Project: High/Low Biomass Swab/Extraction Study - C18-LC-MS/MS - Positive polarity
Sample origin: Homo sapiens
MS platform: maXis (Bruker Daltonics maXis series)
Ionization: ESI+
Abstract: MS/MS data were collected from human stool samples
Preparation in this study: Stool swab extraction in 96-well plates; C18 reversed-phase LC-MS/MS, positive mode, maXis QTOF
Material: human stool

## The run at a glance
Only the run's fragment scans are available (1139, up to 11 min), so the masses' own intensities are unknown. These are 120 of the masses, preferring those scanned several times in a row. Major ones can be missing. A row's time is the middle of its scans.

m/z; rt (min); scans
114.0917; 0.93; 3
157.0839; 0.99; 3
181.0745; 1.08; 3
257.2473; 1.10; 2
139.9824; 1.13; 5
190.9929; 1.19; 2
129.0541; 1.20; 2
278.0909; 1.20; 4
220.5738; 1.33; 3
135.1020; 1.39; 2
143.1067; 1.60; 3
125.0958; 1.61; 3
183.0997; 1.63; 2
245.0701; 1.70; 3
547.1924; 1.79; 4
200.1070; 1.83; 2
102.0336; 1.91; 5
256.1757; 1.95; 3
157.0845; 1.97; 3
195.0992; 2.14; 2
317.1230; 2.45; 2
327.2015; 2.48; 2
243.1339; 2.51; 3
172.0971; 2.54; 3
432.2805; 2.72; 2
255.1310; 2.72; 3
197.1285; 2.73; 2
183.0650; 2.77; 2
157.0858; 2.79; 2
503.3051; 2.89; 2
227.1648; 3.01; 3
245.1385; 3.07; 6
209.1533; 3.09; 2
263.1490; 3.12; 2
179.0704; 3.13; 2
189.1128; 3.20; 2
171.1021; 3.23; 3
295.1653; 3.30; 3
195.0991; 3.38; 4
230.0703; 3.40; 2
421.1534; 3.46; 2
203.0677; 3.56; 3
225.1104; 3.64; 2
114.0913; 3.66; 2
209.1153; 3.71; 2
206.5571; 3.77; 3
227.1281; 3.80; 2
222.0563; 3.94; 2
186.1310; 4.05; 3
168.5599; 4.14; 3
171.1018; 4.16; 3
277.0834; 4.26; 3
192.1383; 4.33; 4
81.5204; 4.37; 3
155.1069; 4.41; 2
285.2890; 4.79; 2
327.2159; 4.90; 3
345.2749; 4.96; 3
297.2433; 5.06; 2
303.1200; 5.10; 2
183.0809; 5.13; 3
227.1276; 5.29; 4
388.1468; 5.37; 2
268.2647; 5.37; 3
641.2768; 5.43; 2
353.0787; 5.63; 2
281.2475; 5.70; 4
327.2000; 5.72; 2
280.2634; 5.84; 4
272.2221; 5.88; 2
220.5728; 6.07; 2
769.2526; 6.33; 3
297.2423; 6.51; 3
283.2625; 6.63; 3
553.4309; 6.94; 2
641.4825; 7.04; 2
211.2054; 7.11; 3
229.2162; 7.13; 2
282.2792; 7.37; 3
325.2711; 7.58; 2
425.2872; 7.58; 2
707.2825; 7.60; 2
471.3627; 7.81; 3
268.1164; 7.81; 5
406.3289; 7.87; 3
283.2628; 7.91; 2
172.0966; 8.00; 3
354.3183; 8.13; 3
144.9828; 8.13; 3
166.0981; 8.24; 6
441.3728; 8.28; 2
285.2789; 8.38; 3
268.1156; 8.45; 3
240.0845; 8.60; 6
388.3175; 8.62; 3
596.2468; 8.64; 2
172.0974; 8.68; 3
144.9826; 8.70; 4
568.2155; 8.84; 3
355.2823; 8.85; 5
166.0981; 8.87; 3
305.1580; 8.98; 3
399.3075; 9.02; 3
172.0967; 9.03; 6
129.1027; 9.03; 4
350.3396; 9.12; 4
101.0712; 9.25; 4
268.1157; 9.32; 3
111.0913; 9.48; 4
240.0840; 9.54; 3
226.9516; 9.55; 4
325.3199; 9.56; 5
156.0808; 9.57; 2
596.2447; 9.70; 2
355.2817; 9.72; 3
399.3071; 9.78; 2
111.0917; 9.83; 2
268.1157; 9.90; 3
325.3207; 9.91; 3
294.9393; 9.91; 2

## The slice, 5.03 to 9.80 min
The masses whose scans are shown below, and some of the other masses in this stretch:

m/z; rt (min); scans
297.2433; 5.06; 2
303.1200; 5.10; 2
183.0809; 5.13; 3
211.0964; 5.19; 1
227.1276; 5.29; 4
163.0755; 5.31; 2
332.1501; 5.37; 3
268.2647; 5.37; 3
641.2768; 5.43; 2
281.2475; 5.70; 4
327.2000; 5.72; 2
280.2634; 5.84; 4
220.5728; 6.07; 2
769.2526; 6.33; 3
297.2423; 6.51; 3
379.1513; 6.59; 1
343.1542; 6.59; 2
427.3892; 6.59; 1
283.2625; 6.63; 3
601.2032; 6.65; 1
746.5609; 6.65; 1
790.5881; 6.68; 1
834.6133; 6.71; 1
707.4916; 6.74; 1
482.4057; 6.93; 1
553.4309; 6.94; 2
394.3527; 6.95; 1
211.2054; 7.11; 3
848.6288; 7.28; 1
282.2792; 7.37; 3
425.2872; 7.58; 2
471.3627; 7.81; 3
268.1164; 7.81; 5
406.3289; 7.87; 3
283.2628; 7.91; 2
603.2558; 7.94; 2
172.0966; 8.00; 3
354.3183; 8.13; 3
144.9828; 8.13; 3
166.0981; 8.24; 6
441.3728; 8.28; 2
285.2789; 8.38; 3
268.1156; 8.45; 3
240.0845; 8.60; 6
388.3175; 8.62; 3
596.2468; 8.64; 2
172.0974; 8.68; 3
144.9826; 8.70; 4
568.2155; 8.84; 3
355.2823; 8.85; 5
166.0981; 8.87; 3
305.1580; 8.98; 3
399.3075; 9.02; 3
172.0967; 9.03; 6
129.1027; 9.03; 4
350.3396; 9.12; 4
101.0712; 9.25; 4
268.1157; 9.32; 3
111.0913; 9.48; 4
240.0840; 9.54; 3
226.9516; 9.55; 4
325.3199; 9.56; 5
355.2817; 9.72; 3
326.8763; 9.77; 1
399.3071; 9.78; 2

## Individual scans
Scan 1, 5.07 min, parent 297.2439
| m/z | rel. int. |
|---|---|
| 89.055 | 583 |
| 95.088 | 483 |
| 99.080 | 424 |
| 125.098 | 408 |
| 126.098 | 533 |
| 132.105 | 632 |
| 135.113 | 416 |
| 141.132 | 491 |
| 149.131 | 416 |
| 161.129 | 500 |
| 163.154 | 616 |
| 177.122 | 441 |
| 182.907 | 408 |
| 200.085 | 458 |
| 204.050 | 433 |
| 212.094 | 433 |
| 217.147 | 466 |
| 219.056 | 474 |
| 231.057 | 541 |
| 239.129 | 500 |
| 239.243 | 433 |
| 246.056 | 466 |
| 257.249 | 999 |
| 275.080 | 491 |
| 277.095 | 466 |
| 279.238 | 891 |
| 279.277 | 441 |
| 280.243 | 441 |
Best ion formula, uncertain: C18H33O3+. Some main peaks are unassigned, so the spectrum may be mixed.

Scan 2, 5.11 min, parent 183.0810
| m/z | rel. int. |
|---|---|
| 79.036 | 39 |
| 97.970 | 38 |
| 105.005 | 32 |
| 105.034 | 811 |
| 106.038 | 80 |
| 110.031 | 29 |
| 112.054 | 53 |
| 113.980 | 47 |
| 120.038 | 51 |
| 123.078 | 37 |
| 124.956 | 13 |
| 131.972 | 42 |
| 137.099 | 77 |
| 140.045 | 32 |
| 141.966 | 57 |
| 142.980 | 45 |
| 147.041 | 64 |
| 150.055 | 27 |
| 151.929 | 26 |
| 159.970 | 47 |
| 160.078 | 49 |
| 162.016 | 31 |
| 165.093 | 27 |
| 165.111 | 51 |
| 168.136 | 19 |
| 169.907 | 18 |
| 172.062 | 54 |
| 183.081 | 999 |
Tentatively Benzophenone, O=C(c1ccccc1)c1ccccc1 (C13H10O, [M+H]+). Estimated probability 0.56.
Peak assignments: 105.034 = C7H5O+ (loss of C6H6); 183.081 = precursor
Ranked candidates for C13H10O [M+H]+: Benzophenone, O=C(c1ccccc1)c1ccccc1 (0.56); none of these (0.44)

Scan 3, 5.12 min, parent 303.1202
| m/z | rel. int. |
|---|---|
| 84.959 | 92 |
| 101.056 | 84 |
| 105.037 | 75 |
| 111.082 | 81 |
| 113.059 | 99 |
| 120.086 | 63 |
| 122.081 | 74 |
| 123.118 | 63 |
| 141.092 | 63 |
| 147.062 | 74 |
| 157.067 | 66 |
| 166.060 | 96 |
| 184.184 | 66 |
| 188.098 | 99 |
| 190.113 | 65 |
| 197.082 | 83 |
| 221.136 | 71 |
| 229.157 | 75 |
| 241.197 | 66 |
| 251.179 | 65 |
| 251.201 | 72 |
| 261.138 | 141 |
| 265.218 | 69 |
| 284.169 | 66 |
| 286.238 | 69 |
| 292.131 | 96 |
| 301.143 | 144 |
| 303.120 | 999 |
Best ion formula, uncertain: C15H20NaO5+. This ion alone may not settle the call.

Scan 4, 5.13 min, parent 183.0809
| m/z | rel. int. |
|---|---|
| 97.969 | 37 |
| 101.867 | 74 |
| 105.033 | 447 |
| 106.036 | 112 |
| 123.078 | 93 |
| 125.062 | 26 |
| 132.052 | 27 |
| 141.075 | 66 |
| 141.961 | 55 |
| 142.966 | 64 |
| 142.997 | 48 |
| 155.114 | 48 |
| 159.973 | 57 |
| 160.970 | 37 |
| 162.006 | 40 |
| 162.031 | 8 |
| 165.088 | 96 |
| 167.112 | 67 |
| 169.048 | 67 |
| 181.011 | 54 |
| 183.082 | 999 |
Best ion formula, uncertain: C13H11O+.

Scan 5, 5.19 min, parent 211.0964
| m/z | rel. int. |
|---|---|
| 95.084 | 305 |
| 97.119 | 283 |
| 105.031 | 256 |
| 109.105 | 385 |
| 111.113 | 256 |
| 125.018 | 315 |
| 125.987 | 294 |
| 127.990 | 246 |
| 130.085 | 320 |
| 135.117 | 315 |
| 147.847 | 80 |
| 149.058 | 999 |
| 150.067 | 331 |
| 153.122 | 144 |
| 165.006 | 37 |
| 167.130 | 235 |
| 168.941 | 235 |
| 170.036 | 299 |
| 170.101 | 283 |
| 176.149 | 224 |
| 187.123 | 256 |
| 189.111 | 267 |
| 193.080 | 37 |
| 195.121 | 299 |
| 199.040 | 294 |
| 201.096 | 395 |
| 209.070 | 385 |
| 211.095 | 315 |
Best ion formula, uncertain: C11H15O4+. This scan alone may not settle the call. Some main peaks are unassigned, so the spectrum may be mixed.

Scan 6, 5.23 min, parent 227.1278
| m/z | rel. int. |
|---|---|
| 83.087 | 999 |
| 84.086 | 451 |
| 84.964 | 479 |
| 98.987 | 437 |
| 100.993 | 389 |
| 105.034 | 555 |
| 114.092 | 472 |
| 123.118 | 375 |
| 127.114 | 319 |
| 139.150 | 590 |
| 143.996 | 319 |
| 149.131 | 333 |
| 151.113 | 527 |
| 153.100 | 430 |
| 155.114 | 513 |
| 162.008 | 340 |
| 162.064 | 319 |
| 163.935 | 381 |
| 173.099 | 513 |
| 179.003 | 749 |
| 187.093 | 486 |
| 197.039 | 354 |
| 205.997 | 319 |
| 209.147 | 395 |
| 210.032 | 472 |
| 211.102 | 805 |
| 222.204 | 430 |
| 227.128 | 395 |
Best ion formula, uncertain: C12H19O4+. Some main peaks are unassigned, so the spectrum may be mixed.

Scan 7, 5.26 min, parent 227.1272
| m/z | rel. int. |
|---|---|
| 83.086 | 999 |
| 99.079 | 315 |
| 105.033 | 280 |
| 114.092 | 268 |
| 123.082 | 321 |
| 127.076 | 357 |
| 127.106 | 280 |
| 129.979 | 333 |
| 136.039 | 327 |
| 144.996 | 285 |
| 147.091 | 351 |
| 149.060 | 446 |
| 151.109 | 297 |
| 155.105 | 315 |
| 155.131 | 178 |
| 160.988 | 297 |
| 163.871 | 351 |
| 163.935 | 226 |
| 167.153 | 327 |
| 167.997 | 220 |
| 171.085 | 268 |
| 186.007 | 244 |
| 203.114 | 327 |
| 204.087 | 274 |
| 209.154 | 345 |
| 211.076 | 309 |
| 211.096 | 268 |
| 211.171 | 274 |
Best ion formula, uncertain: C12H19O4+. This scan alone may not settle the call. Some main peaks are unassigned, so the spectrum may be mixed.

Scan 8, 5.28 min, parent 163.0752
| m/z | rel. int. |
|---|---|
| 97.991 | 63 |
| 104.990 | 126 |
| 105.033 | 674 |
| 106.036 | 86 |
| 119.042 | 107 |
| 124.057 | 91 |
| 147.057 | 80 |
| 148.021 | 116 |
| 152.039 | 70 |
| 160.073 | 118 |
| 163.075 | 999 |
Ion formula C10H11O2+; adduct and structure open. This scan alone may not settle the call.

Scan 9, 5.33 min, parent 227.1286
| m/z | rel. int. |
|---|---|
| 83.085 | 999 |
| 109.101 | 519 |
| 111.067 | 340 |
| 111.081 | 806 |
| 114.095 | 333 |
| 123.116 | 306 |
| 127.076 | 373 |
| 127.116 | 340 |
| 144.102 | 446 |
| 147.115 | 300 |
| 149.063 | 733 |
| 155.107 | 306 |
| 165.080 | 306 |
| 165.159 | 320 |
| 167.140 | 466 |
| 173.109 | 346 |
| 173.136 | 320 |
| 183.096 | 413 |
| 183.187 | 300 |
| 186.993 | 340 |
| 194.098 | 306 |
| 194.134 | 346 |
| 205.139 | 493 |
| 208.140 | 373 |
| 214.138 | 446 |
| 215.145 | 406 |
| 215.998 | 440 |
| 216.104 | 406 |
Best ion formula, uncertain: C12H19O4+. Some main peaks are unassigned, so the spectrum may be mixed.

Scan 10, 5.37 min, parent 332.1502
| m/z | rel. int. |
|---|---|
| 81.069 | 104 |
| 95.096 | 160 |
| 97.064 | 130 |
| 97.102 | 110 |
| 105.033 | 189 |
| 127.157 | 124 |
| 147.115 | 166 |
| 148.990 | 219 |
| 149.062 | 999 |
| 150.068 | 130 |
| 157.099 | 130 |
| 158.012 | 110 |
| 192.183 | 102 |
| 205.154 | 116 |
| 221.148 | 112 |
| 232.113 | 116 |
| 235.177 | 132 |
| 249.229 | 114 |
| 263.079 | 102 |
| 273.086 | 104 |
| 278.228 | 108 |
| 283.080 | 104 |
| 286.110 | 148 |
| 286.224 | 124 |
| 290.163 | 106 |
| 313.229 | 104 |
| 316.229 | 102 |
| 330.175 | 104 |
Best ion formula, uncertain: C18H22NO5+. This scan alone may not settle the call. Some main peaks are unassigned, so the spectrum may be mixed.

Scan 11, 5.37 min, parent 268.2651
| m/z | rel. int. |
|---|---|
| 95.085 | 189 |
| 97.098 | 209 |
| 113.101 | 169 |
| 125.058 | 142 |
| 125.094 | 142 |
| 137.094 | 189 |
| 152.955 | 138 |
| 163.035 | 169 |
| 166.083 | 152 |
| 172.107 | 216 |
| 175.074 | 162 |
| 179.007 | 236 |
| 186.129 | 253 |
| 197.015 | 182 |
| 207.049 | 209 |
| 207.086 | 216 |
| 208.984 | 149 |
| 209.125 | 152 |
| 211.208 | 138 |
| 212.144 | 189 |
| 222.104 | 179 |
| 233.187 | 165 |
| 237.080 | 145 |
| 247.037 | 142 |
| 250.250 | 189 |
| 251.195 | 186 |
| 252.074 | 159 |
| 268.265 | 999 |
Best ion formula, uncertain: C17H34NO+. This scan alone may not settle the call. Some main peaks are unassigned, so the spectrum may be mixed.

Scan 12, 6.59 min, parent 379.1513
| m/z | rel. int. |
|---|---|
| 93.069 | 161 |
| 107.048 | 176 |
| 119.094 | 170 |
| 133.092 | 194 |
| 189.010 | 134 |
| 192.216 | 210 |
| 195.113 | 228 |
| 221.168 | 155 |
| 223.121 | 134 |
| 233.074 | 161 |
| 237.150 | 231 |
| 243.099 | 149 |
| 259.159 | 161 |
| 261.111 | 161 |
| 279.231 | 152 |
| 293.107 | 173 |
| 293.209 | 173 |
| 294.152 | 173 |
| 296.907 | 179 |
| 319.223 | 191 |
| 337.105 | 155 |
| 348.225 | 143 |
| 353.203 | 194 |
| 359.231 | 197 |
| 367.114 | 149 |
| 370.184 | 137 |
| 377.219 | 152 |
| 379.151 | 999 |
Best ion formula, uncertain: C21H24NaO5+. This ion alone may not settle the call. Some main peaks are unassigned, so the spectrum may be mixed.

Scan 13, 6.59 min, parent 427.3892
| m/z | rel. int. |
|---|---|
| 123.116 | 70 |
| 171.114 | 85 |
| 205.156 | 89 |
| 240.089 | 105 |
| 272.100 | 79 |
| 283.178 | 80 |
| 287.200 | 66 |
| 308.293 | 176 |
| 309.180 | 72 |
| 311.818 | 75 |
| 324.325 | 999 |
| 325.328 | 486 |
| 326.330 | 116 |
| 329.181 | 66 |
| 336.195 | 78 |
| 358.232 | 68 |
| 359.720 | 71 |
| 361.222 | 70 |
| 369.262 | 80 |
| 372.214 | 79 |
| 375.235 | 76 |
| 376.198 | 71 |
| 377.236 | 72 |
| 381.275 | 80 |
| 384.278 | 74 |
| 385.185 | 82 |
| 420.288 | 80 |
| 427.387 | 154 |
Tentatively carboxymethyl-dimethyl-[3-(octadecanoylamino)propyl]azanium, CCCCCCCCCCCCCCCCCC(=O)NCCC[N+](C)(C)CC(=O)[O-] or a related isomer (C25H50N2O3, [M+H]+). This scan alone may not settle the call. Estimated probability 0.59.
Peak assignments: 123.116 = C9H15+; 171.114 = C8H15N2O2+; 205.156 = C9H21N2O3+; 308.293 = C20H38NO+; 324.325 = C21H42NO+; 427.387 = precursor

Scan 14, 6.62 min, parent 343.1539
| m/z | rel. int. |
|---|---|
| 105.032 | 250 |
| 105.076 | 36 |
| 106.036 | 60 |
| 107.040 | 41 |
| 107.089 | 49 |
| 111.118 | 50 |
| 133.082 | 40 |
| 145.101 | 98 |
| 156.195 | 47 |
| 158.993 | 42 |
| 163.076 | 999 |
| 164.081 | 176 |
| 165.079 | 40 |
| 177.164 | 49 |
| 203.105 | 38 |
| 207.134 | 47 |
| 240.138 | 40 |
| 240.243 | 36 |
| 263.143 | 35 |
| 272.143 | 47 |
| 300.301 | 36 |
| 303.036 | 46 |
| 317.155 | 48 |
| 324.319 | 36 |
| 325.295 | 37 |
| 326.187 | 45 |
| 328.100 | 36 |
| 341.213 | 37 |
Tentatively Di(propylene glycol) dibenzoate, CC(COCC(C)OC(=O)c1ccccc1)OC(=O)c1ccccc1 (C20H22O5, [M+H]+). Estimated probability 0.63.
Peak assignments: 105.032 = C7H5O+; 111.118 = C8H15+; 145.101 = C11H13+; 163.076 = C10H11O2+
Ranked candidates for C20H22O5 [M+H]+: Di(propylene glycol) dibenzoate, CC(COCC(C)OC(=O)c1ccccc1)OC(=O)c1ccccc1 (0.63); 2-(2-benzoyloxypropoxy)propyl benzoate, CC(COC(=O)c1ccccc1)OCC(C)OC(=O)c1ccccc1 (0.09); 3-(3-benzoyloxypropoxy)propyl benzoate, O=C(OCCCOCCCOC(=O)c1ccccc1)c1ccccc1 (0.06); none of these (0.22)

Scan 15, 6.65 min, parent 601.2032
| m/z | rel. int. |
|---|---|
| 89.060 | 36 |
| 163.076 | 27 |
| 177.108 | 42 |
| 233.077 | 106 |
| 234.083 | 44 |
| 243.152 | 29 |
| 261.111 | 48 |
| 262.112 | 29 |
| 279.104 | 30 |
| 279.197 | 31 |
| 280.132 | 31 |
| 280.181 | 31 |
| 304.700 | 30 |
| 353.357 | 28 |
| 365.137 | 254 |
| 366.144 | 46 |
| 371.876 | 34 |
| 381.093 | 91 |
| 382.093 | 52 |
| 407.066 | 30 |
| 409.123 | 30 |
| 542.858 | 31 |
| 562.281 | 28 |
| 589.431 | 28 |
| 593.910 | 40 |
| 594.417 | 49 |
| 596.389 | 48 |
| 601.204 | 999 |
Best ion formula, uncertain: C32H34NaO10+. This ion alone may not settle the call. Estimated probability 0.69.
Peak assignments: 89.060 = C4H9O2+; 163.076 = C10H11O2+; 233.077 = C11H14NaO4+; 279.197 = C17H27O3+; 381.093 = C19H18NaO7+; 409.123 = C21H22NaO7+; 601.204 = precursor

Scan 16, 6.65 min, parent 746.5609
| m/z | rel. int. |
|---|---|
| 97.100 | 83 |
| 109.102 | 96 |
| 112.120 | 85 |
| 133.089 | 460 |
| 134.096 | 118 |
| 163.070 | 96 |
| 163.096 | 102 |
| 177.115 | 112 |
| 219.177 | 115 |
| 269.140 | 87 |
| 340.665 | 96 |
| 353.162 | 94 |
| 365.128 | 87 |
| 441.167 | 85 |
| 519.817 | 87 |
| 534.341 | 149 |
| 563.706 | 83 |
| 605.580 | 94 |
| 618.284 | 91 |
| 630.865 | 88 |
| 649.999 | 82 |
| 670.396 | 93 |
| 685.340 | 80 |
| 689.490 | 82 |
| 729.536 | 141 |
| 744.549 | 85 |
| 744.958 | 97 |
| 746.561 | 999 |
Best ion formula, uncertain: C37H80NO13+. This scan alone may not settle the call.

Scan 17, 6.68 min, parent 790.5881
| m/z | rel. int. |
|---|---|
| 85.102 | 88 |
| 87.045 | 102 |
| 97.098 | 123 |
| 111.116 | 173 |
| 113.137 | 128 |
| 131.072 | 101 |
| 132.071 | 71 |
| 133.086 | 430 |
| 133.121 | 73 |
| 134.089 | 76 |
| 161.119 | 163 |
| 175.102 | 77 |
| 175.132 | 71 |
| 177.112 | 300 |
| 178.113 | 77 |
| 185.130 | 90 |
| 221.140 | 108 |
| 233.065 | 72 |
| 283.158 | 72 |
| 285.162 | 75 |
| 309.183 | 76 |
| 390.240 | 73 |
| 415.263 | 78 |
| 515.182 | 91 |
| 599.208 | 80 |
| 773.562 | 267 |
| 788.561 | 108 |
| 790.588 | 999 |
Best ion formula, uncertain: C39H84NO14+. This spectrum alone may not be enough to confirm it. Estimated probability 0.61.
Peak assignments: 85.102 = C6H13+; 87.045 = C4H7O2+; 111.116 = C8H15+; 131.072 = C6H11O3+; 133.086 = C6H13O3+; 133.121 = C7H17O2+; 175.132 = C9H19O3+; 177.112 = C8H17O4+; 221.140 = C10H21O5+; 233.065 = C9H13O7+; 285.162 = C22H21+; 309.183 = C21H25O2+; 415.263 = C29H35O2+; 773.562 = C39H81O14+ (loss of NH3); 790.588 = precursor

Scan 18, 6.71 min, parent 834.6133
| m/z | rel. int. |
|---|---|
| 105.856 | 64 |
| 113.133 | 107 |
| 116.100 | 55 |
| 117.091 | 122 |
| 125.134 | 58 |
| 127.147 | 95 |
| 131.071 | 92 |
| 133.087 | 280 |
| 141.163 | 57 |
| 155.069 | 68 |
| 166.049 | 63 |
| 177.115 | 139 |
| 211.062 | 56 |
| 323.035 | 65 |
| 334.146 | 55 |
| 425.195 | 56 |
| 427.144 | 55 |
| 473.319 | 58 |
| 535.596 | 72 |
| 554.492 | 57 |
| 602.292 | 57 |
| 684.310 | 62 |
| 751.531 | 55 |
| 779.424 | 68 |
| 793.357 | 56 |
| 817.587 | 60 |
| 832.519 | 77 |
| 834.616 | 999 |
Best ion formula, uncertain: C48H84NO10+. This spectrum alone may not be enough to confirm it. Estimated probability 0.54.
Peak assignments: 113.133 = C8H17+; 117.091 = C6H13O2+; 125.134 = C9H17+; 131.071 = C6H11O3+; 141.163 = C10H21+; 155.069 = C8H11O3+; 166.049 = C8H8NO3+; 211.062 = C10H11O5+; 334.146 = C21H20NO3+; 425.195 = C25H29O6+; 554.492 = C37H64NO2+; 751.531 = C43H75O10+ (loss of C5H9N); 817.587 = C48H81O10+ (loss of NH3); 834.616 = precursor

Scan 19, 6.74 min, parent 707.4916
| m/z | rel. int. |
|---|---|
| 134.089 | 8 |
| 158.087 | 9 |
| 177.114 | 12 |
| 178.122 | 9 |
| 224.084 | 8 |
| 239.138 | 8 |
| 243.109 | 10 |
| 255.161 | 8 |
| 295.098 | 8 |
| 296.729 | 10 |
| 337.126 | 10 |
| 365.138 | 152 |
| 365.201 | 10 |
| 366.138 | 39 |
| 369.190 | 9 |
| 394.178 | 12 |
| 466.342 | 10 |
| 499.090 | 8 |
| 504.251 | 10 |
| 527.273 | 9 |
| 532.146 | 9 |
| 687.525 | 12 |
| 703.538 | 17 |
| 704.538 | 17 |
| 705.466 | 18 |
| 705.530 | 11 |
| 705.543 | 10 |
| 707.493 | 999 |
Best ion formula, uncertain: C35H72NaO12+. This ion alone may not settle the call.

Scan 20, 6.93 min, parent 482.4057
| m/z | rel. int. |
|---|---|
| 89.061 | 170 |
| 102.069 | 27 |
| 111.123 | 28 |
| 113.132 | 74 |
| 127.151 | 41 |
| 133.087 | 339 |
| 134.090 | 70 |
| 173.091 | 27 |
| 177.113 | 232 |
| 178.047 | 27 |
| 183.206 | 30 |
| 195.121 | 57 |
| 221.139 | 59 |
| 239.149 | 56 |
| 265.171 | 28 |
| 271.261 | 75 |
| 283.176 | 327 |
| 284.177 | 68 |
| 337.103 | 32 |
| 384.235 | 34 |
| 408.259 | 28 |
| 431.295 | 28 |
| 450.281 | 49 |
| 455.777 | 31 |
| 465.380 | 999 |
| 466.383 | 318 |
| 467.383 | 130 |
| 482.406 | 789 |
Likely formula C25H52O7 ([M+NH4]+, ion C25H56NO7+). Estimated probability 0.88.
Peak assignments: 113.132 = C8H17+; 239.149 = C10H23O6+; 283.176 = C12H27O7+; 465.380 = C25H53O7+ (loss of NH3); 482.406 = precursor
Ranked candidates for C25H52O7 [M+NH4]+: CCCCCCCCCCCCCOCCOCCOCCOCCOCCOCCO (0.33); CC(C)CCCCCCCCCCOCCOCCOCCOCCOCCOCCO (0.15); none of these (0.52)

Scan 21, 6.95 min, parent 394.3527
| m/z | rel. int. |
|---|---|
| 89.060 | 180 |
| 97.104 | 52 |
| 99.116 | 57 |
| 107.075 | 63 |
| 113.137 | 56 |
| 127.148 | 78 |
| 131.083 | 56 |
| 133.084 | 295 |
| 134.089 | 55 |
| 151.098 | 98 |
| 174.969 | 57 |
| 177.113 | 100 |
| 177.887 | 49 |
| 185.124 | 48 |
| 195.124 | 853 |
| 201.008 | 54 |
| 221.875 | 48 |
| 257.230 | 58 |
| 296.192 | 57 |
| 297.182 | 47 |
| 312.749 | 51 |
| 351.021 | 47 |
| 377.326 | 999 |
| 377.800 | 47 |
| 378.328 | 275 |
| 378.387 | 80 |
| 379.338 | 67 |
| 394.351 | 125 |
Best ion formula, uncertain: C21H48NO5+. Estimated probability 0.83. Class: Organooxygen compounds. This scan alone may not settle the call.
Peak assignments: 99.116 = C7H15+; 127.148 = C9H19+; 195.124 = C8H19O5+; 377.326 = C21H45O5+ (loss of NH3); 394.351 = precursor

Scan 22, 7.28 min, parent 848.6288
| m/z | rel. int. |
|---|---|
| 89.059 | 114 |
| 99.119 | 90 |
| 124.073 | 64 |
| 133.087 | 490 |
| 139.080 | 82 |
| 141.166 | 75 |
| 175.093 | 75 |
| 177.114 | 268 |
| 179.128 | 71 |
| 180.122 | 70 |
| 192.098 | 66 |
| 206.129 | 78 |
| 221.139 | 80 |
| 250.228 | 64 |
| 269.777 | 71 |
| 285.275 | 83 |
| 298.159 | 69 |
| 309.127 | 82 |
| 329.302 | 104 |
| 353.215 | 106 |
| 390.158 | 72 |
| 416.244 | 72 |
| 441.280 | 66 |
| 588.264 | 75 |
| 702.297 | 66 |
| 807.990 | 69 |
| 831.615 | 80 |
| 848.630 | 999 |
Fragments with one fitting formula: 89.059 C4H9O2+.

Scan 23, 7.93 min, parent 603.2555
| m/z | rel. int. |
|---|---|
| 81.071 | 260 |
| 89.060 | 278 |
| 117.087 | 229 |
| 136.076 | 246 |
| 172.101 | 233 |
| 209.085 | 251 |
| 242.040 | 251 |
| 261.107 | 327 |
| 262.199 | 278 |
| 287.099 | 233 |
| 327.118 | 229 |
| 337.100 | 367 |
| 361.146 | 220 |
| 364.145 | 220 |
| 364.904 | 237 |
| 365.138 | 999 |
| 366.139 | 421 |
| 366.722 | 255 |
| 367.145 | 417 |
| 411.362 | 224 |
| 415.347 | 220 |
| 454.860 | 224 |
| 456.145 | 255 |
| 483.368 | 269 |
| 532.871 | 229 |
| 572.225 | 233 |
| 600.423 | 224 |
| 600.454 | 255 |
Fragments with one fitting formula: 89.060 C4H9O2+, 81.071 C6H9+.

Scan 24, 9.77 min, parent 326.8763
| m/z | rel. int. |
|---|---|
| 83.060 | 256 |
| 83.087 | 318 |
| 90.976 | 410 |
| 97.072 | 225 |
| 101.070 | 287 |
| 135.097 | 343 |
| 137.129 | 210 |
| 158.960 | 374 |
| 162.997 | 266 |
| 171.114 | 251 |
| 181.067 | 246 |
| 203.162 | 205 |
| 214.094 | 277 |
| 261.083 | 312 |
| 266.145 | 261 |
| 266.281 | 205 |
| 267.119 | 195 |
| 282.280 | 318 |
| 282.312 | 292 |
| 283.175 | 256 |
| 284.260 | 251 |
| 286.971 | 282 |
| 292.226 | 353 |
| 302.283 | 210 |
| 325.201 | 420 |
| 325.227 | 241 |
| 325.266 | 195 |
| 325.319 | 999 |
Fragments with one fitting formula: 101.070 C4H9N2O+, 83.087 C6H11+.

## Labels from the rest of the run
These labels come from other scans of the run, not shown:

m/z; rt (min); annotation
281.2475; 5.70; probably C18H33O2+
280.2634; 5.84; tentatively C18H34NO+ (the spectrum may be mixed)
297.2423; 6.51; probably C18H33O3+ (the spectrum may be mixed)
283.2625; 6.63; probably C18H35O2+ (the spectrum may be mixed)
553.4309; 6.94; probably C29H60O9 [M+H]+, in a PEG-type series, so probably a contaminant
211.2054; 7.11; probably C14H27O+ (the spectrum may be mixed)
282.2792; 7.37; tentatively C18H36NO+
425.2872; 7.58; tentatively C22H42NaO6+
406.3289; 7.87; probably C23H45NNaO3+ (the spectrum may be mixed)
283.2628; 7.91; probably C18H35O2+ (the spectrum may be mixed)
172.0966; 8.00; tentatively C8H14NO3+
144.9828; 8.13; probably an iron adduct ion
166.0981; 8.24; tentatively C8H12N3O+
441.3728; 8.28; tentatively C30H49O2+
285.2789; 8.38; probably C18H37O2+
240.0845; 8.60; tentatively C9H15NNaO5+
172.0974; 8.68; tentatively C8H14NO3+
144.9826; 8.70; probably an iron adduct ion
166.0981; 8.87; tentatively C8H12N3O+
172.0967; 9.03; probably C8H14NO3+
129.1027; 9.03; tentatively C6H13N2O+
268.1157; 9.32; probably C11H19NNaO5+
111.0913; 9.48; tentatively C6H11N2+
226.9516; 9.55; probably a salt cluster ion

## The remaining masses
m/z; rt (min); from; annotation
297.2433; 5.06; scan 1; tentatively C18H33O3+ (the spectrum may be mixed)
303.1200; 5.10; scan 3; tentatively C15H20NaO5+
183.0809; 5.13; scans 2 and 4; tentatively Benzophenone, C13H10O [M+H]+, usually a lab contaminant
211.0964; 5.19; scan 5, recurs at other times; tentatively C11H15O4+ (the spectrum may be mixed) (perhaps background, or a peak's tail)
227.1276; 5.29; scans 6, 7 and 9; tentatively C12H19O4+ (the spectrum may be mixed)
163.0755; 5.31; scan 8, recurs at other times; probably C10H11O2+ (perhaps background, or a peak's tail)
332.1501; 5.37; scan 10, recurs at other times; tentatively C18H22NO5+ (the spectrum may be mixed) (perhaps background, or a peak's tail)
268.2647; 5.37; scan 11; tentatively C17H34NO+ (the spectrum may be mixed)
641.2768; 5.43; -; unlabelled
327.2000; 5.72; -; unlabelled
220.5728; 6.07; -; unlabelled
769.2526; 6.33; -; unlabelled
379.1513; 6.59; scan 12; tentatively C21H24NaO5+ (the spectrum may be mixed)
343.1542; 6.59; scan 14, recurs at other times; tentatively Di(propylene glycol) dibenzoate, C20H22O5 [M+H]+, usually a lab contaminant (perhaps background, or a peak's tail)
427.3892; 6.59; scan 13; tentatively carboxymethyl-dimethyl-[3-(octadecanoylamino)propyl]azanium or an isomer, C25H50N2O3 [M+H]+, usually a lab contaminant
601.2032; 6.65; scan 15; tentatively C32H34NaO10+
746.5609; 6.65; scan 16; tentatively C37H80NO13+
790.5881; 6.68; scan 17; tentatively C39H84NO14+
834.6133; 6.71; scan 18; tentatively C48H84NO10+
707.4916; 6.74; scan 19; tentatively C35H72NaO12+
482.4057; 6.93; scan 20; probably C25H52O7 [M+NH4]+
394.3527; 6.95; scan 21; tentatively C21H48NO5+
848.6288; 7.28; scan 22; unlabelled
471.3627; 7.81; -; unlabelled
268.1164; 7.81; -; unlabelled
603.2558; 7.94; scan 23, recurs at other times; unlabelled (perhaps background, or a peak's tail)
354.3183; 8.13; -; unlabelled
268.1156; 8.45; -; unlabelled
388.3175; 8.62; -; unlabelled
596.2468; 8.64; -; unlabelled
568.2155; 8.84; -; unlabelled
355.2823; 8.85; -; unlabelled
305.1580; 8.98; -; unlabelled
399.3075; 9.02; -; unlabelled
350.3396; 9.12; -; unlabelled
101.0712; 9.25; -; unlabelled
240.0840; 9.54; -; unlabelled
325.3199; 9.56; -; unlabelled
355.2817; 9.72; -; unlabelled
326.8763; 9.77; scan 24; unlabelled
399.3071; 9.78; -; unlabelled